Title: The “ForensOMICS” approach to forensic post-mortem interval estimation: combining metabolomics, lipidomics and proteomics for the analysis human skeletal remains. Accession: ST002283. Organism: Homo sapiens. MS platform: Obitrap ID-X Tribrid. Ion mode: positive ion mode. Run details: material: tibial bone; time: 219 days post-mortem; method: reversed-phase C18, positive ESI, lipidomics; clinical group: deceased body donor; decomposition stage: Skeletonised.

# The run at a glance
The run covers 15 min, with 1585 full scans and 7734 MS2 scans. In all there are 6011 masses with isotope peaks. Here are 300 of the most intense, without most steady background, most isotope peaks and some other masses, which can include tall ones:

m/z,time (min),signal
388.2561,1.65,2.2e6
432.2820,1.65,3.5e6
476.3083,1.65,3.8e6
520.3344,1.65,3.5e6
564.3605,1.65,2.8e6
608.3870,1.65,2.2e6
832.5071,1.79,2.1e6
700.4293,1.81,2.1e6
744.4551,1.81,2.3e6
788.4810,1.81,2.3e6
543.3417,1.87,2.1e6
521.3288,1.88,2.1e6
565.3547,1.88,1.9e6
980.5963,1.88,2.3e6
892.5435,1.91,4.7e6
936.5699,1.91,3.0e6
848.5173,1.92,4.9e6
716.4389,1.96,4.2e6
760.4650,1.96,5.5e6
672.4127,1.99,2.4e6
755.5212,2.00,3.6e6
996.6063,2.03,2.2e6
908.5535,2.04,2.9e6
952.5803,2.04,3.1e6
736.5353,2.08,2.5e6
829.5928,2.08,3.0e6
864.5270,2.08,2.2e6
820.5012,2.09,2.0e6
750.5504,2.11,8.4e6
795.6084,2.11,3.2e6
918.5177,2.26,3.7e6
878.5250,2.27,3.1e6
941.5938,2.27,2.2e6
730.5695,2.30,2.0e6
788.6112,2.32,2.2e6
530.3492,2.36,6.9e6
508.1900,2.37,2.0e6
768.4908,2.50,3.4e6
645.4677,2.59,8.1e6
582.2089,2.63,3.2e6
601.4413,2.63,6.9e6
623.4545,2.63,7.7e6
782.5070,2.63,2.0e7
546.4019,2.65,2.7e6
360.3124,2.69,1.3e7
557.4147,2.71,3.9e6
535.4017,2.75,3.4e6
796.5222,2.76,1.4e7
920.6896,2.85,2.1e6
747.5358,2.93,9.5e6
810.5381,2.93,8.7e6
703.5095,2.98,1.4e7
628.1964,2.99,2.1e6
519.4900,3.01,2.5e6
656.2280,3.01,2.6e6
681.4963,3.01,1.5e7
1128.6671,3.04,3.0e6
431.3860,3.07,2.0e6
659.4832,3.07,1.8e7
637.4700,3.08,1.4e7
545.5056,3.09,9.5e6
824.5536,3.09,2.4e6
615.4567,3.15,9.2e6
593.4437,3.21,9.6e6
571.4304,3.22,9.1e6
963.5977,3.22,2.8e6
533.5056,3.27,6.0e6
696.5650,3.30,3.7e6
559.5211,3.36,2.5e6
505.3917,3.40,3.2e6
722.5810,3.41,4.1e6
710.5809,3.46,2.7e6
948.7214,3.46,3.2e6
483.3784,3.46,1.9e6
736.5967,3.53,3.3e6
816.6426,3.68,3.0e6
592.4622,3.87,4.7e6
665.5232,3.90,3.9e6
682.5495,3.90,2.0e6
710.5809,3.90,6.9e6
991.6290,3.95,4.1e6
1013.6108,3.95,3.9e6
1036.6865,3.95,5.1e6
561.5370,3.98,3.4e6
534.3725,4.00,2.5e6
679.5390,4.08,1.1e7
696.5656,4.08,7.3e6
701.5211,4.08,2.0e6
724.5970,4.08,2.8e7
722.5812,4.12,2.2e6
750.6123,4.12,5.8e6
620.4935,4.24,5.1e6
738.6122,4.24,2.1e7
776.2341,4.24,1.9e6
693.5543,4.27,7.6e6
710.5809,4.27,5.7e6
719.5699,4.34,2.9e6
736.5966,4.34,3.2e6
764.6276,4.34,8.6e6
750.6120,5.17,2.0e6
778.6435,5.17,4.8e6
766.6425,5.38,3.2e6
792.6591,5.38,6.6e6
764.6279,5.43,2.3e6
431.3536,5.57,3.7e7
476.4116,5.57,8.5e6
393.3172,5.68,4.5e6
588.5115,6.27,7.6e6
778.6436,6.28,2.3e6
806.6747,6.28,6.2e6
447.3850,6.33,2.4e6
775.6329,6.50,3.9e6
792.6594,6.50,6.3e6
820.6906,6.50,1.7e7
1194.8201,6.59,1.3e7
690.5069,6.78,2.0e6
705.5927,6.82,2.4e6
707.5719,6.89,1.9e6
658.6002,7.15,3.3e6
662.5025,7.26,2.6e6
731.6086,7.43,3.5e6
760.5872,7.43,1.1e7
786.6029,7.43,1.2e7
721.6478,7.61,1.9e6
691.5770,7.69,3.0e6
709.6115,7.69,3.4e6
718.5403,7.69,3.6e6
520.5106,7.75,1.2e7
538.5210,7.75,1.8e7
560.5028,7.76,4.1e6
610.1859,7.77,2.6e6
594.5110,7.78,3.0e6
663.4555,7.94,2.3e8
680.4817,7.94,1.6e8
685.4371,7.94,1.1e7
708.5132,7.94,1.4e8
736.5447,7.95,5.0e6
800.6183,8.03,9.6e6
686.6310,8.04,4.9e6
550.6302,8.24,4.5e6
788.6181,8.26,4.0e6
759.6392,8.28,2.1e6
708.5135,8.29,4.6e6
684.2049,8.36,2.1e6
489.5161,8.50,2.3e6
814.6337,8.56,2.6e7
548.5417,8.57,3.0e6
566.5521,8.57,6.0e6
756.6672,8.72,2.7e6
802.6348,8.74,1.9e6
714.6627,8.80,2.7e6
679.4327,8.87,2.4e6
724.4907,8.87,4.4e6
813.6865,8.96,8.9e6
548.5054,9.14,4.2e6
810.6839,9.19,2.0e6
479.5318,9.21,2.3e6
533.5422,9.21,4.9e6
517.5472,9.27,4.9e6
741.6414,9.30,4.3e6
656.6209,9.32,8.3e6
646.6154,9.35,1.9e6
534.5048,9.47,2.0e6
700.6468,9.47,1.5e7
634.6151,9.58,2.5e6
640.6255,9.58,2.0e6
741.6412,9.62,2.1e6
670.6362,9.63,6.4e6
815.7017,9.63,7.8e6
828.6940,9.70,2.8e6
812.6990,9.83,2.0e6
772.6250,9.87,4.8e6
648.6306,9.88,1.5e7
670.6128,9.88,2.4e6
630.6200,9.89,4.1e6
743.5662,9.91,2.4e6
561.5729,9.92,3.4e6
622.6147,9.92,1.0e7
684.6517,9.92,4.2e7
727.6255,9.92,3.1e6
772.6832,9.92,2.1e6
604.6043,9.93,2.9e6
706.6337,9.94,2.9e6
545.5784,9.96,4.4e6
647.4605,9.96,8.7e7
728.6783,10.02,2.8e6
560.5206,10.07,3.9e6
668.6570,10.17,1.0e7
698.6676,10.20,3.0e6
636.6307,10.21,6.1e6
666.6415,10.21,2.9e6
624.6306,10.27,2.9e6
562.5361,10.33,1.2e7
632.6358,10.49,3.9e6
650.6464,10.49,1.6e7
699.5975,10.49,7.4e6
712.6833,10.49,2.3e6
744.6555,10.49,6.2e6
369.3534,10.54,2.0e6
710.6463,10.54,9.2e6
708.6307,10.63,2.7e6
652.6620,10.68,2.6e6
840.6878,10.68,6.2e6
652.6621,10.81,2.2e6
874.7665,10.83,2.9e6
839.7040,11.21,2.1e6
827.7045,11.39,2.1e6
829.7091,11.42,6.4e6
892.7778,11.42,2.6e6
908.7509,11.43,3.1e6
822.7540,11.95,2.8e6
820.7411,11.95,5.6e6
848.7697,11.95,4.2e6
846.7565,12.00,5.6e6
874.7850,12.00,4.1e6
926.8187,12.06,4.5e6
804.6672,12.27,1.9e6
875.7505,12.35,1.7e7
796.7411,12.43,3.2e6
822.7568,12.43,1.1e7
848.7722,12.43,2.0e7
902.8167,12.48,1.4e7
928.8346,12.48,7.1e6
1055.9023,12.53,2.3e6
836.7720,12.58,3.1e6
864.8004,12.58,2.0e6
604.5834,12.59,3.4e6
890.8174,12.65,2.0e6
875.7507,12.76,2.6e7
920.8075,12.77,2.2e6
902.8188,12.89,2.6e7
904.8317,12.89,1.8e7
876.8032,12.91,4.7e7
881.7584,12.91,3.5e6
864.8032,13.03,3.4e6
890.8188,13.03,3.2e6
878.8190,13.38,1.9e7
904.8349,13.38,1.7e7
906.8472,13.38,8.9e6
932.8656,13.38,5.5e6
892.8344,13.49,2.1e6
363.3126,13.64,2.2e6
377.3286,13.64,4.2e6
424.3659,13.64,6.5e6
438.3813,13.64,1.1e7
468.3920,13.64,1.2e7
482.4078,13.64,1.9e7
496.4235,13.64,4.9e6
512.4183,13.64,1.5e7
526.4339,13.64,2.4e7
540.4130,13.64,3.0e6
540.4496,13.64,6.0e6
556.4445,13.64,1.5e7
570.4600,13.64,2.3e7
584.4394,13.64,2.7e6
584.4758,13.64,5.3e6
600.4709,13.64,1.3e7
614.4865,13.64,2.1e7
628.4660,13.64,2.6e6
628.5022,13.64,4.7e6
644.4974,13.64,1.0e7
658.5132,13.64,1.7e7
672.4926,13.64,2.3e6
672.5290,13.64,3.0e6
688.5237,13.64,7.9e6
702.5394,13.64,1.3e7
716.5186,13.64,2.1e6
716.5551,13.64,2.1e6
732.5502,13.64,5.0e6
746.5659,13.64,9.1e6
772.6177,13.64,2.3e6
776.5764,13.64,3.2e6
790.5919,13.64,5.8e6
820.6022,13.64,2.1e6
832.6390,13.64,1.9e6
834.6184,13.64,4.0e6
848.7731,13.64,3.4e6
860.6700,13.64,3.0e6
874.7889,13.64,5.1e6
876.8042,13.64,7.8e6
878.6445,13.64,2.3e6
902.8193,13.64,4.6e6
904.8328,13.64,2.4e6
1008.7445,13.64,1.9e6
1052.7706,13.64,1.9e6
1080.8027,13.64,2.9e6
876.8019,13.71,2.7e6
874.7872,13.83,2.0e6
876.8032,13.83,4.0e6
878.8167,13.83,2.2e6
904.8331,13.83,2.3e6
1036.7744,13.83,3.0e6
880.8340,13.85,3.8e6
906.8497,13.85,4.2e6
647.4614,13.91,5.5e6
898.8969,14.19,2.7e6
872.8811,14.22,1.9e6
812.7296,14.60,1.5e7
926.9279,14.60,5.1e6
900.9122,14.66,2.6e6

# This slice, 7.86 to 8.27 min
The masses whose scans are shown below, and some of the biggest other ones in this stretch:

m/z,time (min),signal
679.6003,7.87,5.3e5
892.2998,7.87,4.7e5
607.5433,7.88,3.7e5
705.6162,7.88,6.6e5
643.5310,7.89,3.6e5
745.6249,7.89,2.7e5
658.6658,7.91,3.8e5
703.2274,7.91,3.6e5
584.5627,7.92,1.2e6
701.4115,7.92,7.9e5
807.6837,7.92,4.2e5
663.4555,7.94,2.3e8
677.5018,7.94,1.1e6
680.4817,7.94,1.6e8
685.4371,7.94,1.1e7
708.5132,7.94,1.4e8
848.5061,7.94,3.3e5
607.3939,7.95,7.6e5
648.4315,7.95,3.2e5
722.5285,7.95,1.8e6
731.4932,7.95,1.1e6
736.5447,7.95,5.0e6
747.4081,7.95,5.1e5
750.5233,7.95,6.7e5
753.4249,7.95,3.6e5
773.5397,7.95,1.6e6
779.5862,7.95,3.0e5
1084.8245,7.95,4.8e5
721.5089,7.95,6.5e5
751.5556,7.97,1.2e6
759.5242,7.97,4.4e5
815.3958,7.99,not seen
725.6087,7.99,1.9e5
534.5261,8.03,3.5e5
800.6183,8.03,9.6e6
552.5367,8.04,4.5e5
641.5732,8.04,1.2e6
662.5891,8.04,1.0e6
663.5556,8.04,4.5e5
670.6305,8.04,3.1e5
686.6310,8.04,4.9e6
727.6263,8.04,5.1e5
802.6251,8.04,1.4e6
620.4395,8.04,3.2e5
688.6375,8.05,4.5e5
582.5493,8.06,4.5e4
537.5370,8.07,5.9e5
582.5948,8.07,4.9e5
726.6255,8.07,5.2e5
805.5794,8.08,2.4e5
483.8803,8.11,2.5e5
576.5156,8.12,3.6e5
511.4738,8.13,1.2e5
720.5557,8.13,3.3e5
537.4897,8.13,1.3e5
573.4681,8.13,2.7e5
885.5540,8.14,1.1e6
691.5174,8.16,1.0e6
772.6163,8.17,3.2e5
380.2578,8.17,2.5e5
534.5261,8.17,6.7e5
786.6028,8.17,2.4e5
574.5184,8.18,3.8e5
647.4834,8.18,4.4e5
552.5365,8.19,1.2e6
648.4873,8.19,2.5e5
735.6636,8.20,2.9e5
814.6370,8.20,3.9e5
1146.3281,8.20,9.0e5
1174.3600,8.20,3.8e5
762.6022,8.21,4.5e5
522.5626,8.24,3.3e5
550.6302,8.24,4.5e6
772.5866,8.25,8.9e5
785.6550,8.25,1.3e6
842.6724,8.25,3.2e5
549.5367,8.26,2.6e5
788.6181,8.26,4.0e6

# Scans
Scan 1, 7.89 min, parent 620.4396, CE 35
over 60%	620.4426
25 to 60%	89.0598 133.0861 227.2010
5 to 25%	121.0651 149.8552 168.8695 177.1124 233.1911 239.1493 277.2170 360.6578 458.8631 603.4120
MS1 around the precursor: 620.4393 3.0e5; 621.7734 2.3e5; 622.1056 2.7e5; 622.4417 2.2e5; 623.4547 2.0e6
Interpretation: Precursor loses NH3 to 603.4120. Fragments with one fitting formula: 121.0651 C8H9O+, 89.0598 C4H9O2+. Possible markers: 89.0598 (polyethylene glycol unit). No formula scored well. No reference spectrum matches.

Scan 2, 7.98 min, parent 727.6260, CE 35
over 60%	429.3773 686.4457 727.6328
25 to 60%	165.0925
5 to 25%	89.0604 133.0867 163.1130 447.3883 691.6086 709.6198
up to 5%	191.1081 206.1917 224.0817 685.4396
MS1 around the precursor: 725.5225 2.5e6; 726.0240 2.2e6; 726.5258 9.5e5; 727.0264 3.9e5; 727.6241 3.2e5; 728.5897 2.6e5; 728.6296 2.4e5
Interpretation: Best ion formula, uncertain: C43H84NO7+. The selected precursor is its M+1 isotope peak. The spectrum may be mixed.

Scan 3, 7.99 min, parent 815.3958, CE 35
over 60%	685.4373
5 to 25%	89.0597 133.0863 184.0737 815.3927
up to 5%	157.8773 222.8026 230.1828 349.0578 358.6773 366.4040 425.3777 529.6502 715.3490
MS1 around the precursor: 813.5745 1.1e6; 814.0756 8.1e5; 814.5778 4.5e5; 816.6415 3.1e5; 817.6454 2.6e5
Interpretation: Fragments with one fitting formula: 89.0597 C4H9O2+. No formula scored well. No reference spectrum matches.

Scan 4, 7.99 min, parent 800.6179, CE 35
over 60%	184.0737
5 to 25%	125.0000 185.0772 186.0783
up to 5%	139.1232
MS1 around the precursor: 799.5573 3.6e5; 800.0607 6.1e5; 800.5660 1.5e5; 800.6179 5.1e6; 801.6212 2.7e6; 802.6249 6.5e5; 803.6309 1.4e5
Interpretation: Best ion formula, uncertain: C45H87NO8P+.
Fragment ions:
125.0000 C2H6O4P+
184.0737 C5H15NO4P+

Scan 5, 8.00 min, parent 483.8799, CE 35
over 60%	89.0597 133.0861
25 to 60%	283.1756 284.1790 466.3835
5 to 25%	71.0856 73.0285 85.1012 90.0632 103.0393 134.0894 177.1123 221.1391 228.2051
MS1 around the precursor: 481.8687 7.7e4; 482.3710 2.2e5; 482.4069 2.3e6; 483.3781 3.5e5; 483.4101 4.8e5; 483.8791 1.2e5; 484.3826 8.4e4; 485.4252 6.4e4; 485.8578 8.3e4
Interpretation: Fragments with one fitting formula: 103.0393 C4H7O3+, 89.0597 C4H9O2+, 85.1012 C6H13+, 73.0285 C3H5O2+, 71.0856 C5H11+. Possible markers: 89.0597 (polyethylene glycol unit). No formula scored well. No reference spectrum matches. The spectrum may be mixed.

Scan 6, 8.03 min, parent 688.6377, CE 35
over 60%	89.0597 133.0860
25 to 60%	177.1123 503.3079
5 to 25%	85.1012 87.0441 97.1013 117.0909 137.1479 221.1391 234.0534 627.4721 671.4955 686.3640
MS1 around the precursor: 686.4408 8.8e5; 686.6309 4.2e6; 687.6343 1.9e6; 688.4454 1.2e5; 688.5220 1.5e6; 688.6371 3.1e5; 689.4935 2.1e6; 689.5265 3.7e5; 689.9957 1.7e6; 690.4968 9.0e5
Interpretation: Fragments with one fitting formula: 117.0909 C6H13O2+, 97.1013 C7H13+, 89.0597 C4H9O2+, 87.0441 C4H7O2+, 85.1012 C6H13+. Possible markers: 89.0597 (polyethylene glycol unit). No formula scored well. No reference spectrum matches. The spectrum may be mixed.

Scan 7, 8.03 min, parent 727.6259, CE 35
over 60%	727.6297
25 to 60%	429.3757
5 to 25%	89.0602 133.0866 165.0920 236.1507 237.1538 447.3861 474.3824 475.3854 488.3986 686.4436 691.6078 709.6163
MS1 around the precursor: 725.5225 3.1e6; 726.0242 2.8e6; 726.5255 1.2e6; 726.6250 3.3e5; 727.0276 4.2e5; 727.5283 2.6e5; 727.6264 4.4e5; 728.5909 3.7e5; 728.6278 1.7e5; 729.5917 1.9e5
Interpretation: Fragments with one fitting formula: 89.0602 C4H9O2+. Possible markers: 89.0602 (polyethylene glycol unit). No formula scored well. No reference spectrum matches. The spectrum may be mixed.

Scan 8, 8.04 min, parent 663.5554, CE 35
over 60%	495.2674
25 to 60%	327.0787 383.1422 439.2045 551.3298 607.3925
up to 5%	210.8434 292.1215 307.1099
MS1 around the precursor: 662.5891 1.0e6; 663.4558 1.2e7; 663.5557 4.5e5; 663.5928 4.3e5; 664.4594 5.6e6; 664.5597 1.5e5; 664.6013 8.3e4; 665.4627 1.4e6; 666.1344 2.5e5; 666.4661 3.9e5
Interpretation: Best ion formula, uncertain: C39H76NaO6+. This ion alone may not settle the call. Some main peaks are unassigned, so the spectrum may be mixed. The spectrum may be mixed.

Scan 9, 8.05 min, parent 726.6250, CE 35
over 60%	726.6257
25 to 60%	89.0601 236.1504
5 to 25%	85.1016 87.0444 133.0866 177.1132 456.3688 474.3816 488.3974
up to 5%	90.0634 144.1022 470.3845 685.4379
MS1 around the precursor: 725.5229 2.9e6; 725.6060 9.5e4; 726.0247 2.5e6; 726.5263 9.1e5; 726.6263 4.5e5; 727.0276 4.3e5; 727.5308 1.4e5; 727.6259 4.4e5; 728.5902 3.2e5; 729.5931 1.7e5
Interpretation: C43H84NO7+; most likely C43H83NO7 as [M+H]+. No structure assigned. The spectrum may be mixed.
Fragment ions:
85.1016 C6H13+
87.0444 C4H7O2+
144.1022 C7H14NO2+
236.1504 C10H22NO5+
456.3688 C26H50NO5+
470.3845 C27H52NO5+
726.6257 precursor

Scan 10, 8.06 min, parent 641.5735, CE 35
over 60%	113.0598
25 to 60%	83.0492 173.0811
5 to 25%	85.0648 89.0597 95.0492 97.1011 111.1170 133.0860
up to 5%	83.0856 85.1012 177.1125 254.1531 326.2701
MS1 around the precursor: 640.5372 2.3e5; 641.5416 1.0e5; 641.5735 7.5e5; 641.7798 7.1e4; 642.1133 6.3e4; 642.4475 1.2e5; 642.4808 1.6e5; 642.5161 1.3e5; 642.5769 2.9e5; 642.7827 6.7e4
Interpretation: Best ion formula, uncertain: C39H77O6+.
Fragment ions:
83.0492 C5H7O+
83.0856 C6H11+
85.0648 C5H9O+
85.1012 C6H13+
95.0492 C6H7O+
97.1011 C7H13+
111.1170 C8H15+
113.0598 C6H9O2+
173.0811 C8H13O4+

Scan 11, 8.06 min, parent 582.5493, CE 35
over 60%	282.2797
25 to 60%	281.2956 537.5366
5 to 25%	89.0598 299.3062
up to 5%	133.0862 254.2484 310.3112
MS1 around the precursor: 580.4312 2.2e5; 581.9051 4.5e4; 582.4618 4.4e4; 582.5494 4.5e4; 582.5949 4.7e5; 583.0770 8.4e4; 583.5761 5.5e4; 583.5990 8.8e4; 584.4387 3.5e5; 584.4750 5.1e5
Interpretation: Best ion formula, uncertain: C36H72NO4+. Some main peaks are unassigned, so the spectrum may be mixed. The spectrum may be mixed.

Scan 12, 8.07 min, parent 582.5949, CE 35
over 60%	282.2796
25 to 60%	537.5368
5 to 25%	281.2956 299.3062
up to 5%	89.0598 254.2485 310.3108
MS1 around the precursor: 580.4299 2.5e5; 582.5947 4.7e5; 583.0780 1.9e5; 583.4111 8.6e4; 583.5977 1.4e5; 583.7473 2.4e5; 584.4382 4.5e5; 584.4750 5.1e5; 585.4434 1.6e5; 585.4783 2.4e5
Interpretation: Tentatively N-[2-(hexadecanoylamino)ethyl]octadecanamide, CCCCCCCCCCCCCCCCCC(=O)NCCNC(=O)CCCCCCCCCCCCCCC or a related isomer (C36H72N2O2, [M+NH4]+).
Fragment ions:
281.2956 C18H37N2+
282.2796 C18H36NO+
299.3062 C18H39N2O+
537.5368 C34H69N2O2+ (loss of C2H7N)

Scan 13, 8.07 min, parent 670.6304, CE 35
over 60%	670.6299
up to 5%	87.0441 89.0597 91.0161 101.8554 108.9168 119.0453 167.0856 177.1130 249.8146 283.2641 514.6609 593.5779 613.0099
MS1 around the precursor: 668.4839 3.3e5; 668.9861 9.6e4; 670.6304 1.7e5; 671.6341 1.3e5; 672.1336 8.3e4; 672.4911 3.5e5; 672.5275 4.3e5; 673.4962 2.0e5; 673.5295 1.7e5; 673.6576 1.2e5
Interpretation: Fragments with one fitting formula: 89.0597 C4H9O2+, 87.0441 C4H7O2+. Possible markers: 89.0597 (polyethylene glycol unit). No formula scored well. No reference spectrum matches.

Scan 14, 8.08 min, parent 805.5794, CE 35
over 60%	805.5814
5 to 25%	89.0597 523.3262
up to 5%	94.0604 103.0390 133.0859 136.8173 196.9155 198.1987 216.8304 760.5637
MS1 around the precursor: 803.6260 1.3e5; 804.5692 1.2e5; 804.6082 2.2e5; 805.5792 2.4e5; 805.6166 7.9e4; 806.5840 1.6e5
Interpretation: Fragments with one fitting formula: 103.0390 C4H7O3+, 89.0597 C4H9O2+. Possible markers: 89.0597 (polyethylene glycol unit). No formula scored well. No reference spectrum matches.

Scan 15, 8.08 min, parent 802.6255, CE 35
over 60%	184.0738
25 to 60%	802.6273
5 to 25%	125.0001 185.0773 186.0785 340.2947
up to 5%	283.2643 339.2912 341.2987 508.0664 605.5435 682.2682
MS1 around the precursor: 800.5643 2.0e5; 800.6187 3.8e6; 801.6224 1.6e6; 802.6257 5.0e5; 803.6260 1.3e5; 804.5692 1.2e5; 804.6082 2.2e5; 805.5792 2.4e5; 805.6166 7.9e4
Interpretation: Best ion formula, uncertain: C45H87NO8P+.

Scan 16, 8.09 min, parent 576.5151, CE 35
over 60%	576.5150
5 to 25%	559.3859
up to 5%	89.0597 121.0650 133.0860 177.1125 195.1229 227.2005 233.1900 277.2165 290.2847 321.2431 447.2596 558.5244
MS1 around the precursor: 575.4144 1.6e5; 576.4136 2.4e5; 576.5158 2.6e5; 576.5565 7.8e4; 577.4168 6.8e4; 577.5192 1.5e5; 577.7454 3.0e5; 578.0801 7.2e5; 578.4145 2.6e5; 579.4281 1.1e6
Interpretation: Fragments with one fitting formula: 121.0650 C8H9O+, 89.0597 C4H9O2+. Possible markers: 89.0597 (polyethylene glycol unit). No formula scored well. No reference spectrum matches. The spectrum may be mixed.

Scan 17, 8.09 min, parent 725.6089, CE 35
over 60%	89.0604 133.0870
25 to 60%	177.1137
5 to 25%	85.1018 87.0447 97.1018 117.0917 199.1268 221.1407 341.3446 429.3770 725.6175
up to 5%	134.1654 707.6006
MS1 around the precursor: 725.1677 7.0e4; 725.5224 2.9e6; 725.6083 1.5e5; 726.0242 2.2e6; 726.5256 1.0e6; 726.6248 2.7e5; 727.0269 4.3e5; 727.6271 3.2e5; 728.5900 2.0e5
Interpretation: Fragments with one fitting formula: 97.1018 C7H13+, 85.1018 C6H13+. No formula scored well. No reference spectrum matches. The spectrum may be mixed.

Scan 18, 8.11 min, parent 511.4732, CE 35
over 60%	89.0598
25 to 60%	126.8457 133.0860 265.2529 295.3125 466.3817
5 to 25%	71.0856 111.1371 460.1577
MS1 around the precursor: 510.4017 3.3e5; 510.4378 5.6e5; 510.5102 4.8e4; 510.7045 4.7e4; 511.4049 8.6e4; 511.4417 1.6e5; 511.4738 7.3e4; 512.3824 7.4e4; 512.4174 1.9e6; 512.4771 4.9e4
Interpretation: Best ion formula, uncertain: C32H63O4+. The spectrum may be mixed.
Fragment ions:
71.0856 C5H11+
265.2529 C18H33O+

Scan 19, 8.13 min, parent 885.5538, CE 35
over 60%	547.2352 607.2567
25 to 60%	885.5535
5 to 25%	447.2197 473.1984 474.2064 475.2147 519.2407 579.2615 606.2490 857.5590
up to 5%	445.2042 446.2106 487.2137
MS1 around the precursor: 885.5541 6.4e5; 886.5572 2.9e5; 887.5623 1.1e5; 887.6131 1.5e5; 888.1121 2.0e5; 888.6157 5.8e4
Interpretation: Tentatively Pheophytin-b, C=Cc1c(C)c2cc3nc(c4c5[nH]c(cc6nc(cc1[nH]2)C(C=O)=C6CC)c(C)c5C(=O)C4C(=O)OC)C(CCC(=O)OCC=C(C)CCCC(C)CCCC(C)CCCC(C)C)C3C or a related isomer (C55H72N4O6, [M+H]+).
Fragment ions:
473.1984 C30H25N4O2+
474.2064 C32H28NO3+
519.2407 C32H31N4O3+
547.2352 C33H31N4O4+
579.2615 C34H35N4O5+
606.2490 C35H34N4O6+•
607.2567 C35H35N4O6+
857.5590 C54H73N4O5+ (loss of CO)
885.5535 precursor

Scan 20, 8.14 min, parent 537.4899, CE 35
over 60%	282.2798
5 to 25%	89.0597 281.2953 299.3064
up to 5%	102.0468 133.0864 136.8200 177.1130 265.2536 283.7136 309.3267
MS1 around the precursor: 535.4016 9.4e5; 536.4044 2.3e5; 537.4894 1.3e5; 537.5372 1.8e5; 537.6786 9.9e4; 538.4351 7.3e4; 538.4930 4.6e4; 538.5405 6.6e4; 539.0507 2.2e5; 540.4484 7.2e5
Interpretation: Composition C34H65O4+; not identified further. This scan alone may not settle the call. Some main peaks are unassigned, so the spectrum may be mixed. The spectrum may be mixed.

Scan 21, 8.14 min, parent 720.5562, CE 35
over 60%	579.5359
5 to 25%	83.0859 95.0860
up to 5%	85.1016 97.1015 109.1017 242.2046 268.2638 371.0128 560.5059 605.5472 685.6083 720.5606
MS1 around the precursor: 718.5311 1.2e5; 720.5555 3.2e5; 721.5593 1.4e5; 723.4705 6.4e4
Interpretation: [M+H]+ of PE 34:0, C39H78NO8P (rule-based lipid annotation). Only the total of carbons and double bonds is known.
Fragment ions:
83.0859 C6H11+
95.0860 C7H11+
109.1017 C8H13+
579.5359 C37H71O4+
720.5606 precursor

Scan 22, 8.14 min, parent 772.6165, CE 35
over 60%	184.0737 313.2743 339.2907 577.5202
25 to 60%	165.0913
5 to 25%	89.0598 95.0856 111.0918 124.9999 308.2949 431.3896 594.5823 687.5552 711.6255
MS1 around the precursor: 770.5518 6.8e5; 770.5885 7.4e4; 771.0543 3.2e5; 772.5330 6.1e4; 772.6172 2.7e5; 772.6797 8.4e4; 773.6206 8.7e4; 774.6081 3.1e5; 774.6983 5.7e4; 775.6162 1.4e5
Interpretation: Fragments with one fitting formula: 165.0913 C10H13O2+, 111.0918 C6H11N2+, 95.0856 C7H11+, 89.0598 C4H9O2+. No formula scored well. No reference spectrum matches.

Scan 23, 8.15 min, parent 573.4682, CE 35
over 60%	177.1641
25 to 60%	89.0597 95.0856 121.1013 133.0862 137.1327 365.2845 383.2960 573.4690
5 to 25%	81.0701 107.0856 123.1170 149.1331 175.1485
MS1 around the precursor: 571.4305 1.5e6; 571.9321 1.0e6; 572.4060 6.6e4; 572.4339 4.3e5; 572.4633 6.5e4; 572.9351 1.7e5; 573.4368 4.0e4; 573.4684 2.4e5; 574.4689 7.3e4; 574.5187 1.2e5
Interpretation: Best ion formula, uncertain: C35H66KO3+. This ion alone may not settle the call.
Fragment ions:
81.0701 C6H9+
95.0856 C7H11+
107.0856 C8H11+
121.1013 C9H13+
123.1170 C9H15+
137.1327 C10H17+
149.1331 C11H17+
175.1485 C13H19+
177.1641 C13H21+
573.4690 precursor

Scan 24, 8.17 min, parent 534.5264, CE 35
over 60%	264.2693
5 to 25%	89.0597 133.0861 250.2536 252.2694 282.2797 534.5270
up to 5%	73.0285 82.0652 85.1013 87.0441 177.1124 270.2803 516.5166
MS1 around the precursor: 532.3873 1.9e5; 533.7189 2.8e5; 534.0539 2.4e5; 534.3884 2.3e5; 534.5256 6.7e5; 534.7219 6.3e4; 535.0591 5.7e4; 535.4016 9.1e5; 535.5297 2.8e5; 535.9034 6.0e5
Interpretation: Composition C35H68NO2+; not identified further.
Fragment ions:
250.2536 C17H32N+
252.2694 C17H34N+
264.2693 C18H34N+
282.2797 C18H36NO+
534.5270 precursor

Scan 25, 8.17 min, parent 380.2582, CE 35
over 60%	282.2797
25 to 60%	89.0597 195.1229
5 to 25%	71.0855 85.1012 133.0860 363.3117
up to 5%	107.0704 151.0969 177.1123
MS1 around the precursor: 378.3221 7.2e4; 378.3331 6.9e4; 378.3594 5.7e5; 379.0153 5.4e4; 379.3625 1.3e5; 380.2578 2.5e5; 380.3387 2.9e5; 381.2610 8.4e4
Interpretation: Precursor loses H3PO4 to 282.2797. Fragments with one fitting formula: 89.0597 C4H9O2+, 85.1012 C6H13+, 71.0855 C5H11+. Possible markers: 89.0597 (polyethylene glycol unit). Formula candidates: C18H39NO5P+ 0.29. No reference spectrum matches. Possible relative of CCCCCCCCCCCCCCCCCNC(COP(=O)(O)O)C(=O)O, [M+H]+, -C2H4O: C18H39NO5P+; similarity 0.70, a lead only. The spectrum may be mixed.

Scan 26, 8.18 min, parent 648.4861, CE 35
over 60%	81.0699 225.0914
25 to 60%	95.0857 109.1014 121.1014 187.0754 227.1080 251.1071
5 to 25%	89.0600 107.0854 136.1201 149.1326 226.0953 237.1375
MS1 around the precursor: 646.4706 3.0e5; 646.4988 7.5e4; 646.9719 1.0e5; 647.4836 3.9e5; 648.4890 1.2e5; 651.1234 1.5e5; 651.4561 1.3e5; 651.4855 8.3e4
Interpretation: Fragments with one fitting formula: 149.1326 C11H17+, 121.1014 C9H13+, 109.1014 C8H13+, 107.0854 C8H11+, 95.0857 C7H11+, 89.0600 C4H9O2+, 81.0699 C6H9+. Possible markers: 89.0600 (polyethylene glycol unit). No formula scored well. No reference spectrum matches.

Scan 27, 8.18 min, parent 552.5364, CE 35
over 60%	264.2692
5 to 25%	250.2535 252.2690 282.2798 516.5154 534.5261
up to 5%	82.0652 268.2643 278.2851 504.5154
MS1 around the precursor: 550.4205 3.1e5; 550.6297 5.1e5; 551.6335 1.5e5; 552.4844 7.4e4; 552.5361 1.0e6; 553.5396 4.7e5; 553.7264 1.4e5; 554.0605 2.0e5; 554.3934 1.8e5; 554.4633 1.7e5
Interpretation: Lipid: Cer 18:1;O2/17:0 (C35H69NO3, [M+H]+).
Fragment ions:
250.2535 C17H32N+
252.2690 C17H34N+
264.2692 C18H34N+
282.2798 C18H36NO+
516.5154 C35H66NO+ (loss of 2 H2O)
534.5261 C35H68NO2+ (loss of H2O)

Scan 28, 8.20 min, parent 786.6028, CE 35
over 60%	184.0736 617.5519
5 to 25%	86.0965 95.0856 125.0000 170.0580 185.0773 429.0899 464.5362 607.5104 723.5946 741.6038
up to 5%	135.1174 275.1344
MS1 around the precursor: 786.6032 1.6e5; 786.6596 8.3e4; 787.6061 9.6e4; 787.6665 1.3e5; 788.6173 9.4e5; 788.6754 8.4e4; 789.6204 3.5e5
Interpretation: Level 3: PC 36:2 | C44H84NO8P | [M+H]+. Sum composition; the individual chains are not resolved.
Fragment ions:
86.0965 C5H12N+
95.0856 C7H11+
125.0000 C2H6O4P+
135.1174 C10H15+
170.0580 C4H13NO4P+
184.0736 C5H15NO4P+
607.5104 C41H67O3+
617.5519 C40H73O4+
723.5946 C43H82NO5P+•

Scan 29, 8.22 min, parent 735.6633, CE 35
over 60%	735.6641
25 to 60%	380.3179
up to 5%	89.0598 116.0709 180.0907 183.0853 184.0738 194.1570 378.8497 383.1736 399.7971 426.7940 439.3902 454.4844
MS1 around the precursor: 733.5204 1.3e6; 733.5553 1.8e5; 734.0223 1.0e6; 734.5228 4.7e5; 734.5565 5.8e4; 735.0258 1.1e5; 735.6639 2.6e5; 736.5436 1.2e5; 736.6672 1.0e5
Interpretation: Formula candidates: C45H87N2O5+ 0.57. Under C45H87N2O5+: fragments: 439.3902 C26H51N2O3+, 116.0709 C5H10NO2+. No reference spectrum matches.

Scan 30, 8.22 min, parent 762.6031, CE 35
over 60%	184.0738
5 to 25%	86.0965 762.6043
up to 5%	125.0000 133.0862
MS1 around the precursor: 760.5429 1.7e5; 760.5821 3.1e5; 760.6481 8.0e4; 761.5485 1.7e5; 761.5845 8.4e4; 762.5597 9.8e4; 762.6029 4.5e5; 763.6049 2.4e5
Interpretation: Lipid: PC 34:0 (C42H84NO8P, [M+H]+).
Fragment ions:
86.0965 C5H12N+
125.0000 C2H6O4P+
184.0738 C5H15NO4P+
762.6043 precursor

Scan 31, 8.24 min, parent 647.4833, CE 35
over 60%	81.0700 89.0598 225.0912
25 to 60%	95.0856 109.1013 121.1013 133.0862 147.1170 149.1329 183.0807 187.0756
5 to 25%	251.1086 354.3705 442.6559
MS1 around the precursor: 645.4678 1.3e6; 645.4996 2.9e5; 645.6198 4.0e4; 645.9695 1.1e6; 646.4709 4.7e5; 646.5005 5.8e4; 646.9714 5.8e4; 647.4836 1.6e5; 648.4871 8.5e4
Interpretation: Fragments with one fitting formula: 149.1329 C11H17+, 147.1170 C11H15+, 121.1013 C9H13+, 109.1013 C8H13+, 95.0856 C7H11+, 89.0598 C4H9O2+, 81.0700 C6H9+. Possible markers: 89.0598 (polyethylene glycol unit). No formula scored well. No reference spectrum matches.

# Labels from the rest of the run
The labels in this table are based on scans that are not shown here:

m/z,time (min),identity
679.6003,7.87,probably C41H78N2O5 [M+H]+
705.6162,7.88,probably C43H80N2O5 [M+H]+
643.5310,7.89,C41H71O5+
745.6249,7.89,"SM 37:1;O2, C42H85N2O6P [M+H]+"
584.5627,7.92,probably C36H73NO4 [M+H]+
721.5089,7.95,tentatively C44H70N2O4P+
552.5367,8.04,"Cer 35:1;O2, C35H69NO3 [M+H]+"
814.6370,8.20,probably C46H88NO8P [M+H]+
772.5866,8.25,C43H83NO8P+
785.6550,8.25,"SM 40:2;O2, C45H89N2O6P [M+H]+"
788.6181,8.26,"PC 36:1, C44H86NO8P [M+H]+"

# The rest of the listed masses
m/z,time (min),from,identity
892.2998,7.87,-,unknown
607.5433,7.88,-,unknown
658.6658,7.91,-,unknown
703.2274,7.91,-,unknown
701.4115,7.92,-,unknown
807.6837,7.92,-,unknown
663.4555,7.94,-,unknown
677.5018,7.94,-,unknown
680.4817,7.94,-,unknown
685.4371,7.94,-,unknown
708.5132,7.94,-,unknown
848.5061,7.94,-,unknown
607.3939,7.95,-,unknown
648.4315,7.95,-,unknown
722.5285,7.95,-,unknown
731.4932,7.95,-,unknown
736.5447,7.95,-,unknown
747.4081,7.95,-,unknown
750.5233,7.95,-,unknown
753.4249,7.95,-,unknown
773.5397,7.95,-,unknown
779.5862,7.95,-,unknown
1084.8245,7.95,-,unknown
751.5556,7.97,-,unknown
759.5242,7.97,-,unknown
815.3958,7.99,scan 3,unknown
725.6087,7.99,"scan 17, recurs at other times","unknown (perhaps background, or a peak's tail)"
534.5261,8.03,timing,probably [M+H-H2O]+ of the molecule that gives 552.5367 (Cer 35:1;O2)
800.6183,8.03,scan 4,tentatively C45H87NO8P+
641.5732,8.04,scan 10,tentatively C39H77O6+
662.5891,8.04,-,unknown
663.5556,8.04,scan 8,tentatively C39H76NaO6+ (the spectrum may be mixed)
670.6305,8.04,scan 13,unknown
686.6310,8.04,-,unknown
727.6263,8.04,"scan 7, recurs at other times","unknown (perhaps background, or a peak's tail)"
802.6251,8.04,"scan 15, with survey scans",probably an isotope peak of 800.6183
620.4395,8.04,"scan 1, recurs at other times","unknown (perhaps background, or a peak's tail)"
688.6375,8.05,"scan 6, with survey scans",probably an isotope peak of 686.6310
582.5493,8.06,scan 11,tentatively C36H72NO4+ (the spectrum may be mixed)
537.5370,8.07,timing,"probably an in-source fragment of the molecule that gives 582.5948 (tentatively N-[2-(hexadecanoylamino)ethyl]octadecanamide or an isomer), usually a lab contaminant"
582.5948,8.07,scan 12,"tentatively N-[2-(hexadecanoylamino)ethyl]octadecanamide or an isomer, C36H72N2O2 [M+NH4]+, usually a lab contaminant"
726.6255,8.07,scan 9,probably C43H83NO7 [M+H]+ (the spectrum may be mixed)
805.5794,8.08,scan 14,unknown
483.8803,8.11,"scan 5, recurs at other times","unknown (perhaps background, or a peak's tail)"
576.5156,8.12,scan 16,unknown
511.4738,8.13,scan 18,tentatively C32H63O4+ (the spectrum may be mixed)
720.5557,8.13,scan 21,"PE 34:0, C39H78NO8P [M+H]+"
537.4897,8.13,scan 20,probably C34H65O4+ (the spectrum may be mixed)
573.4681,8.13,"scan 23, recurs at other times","tentatively C35H66KO3+ (perhaps background, or a peak's tail)"
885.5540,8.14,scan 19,"tentatively Pheophytin-b or an isomer, C55H72N4O6 [M+H]+"
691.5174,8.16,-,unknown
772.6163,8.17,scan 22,unknown
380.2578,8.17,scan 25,unknown
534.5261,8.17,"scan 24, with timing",probably [M+H-H2O]+ of the molecule that gives 552.5365 (Cer 18:1;O2/17:0)
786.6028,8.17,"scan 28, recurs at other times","PC 36:2, C44H84NO8P [M+H]+ (perhaps background, or a peak's tail)"
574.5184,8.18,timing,probably [M+Na]+ of the molecule that gives 552.5365 (Cer 18:1;O2/17:0)
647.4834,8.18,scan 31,unknown
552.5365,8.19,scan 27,"Cer 18:1;O2/17:0, C35H69NO3 [M+H]+"
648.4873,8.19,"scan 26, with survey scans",probably an isotope peak of 647.4834
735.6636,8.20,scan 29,unknown
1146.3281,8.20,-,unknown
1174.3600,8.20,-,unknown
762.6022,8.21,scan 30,"PC 34:0, C42H84NO8P [M+H]+"
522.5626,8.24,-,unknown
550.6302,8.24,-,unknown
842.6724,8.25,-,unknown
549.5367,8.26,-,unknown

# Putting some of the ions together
- At 8.04 min, 2 masses probably come from one molecule, Cer 35:1;O2 (C35H69NO3): 552.5367 [M+H]+ and 534.5261 [M+H-H2O]+.
- At 8.07 min, 2 masses probably come from one molecule, tentatively N-[2-(hexadecanoylamino)ethyl]octadecanamide or an isomer (C36H72N2O2), usually a lab contaminant: 582.5948 [M+NH4]+ and 537.5370 fragment.
- At 8.19 min, 3 masses probably come from one molecule, Cer 18:1;O2/17:0 (C35H69NO3): 552.5365 [M+H]+, 574.5184 [M+Na]+ and 534.5261 [M+H-H2O]+.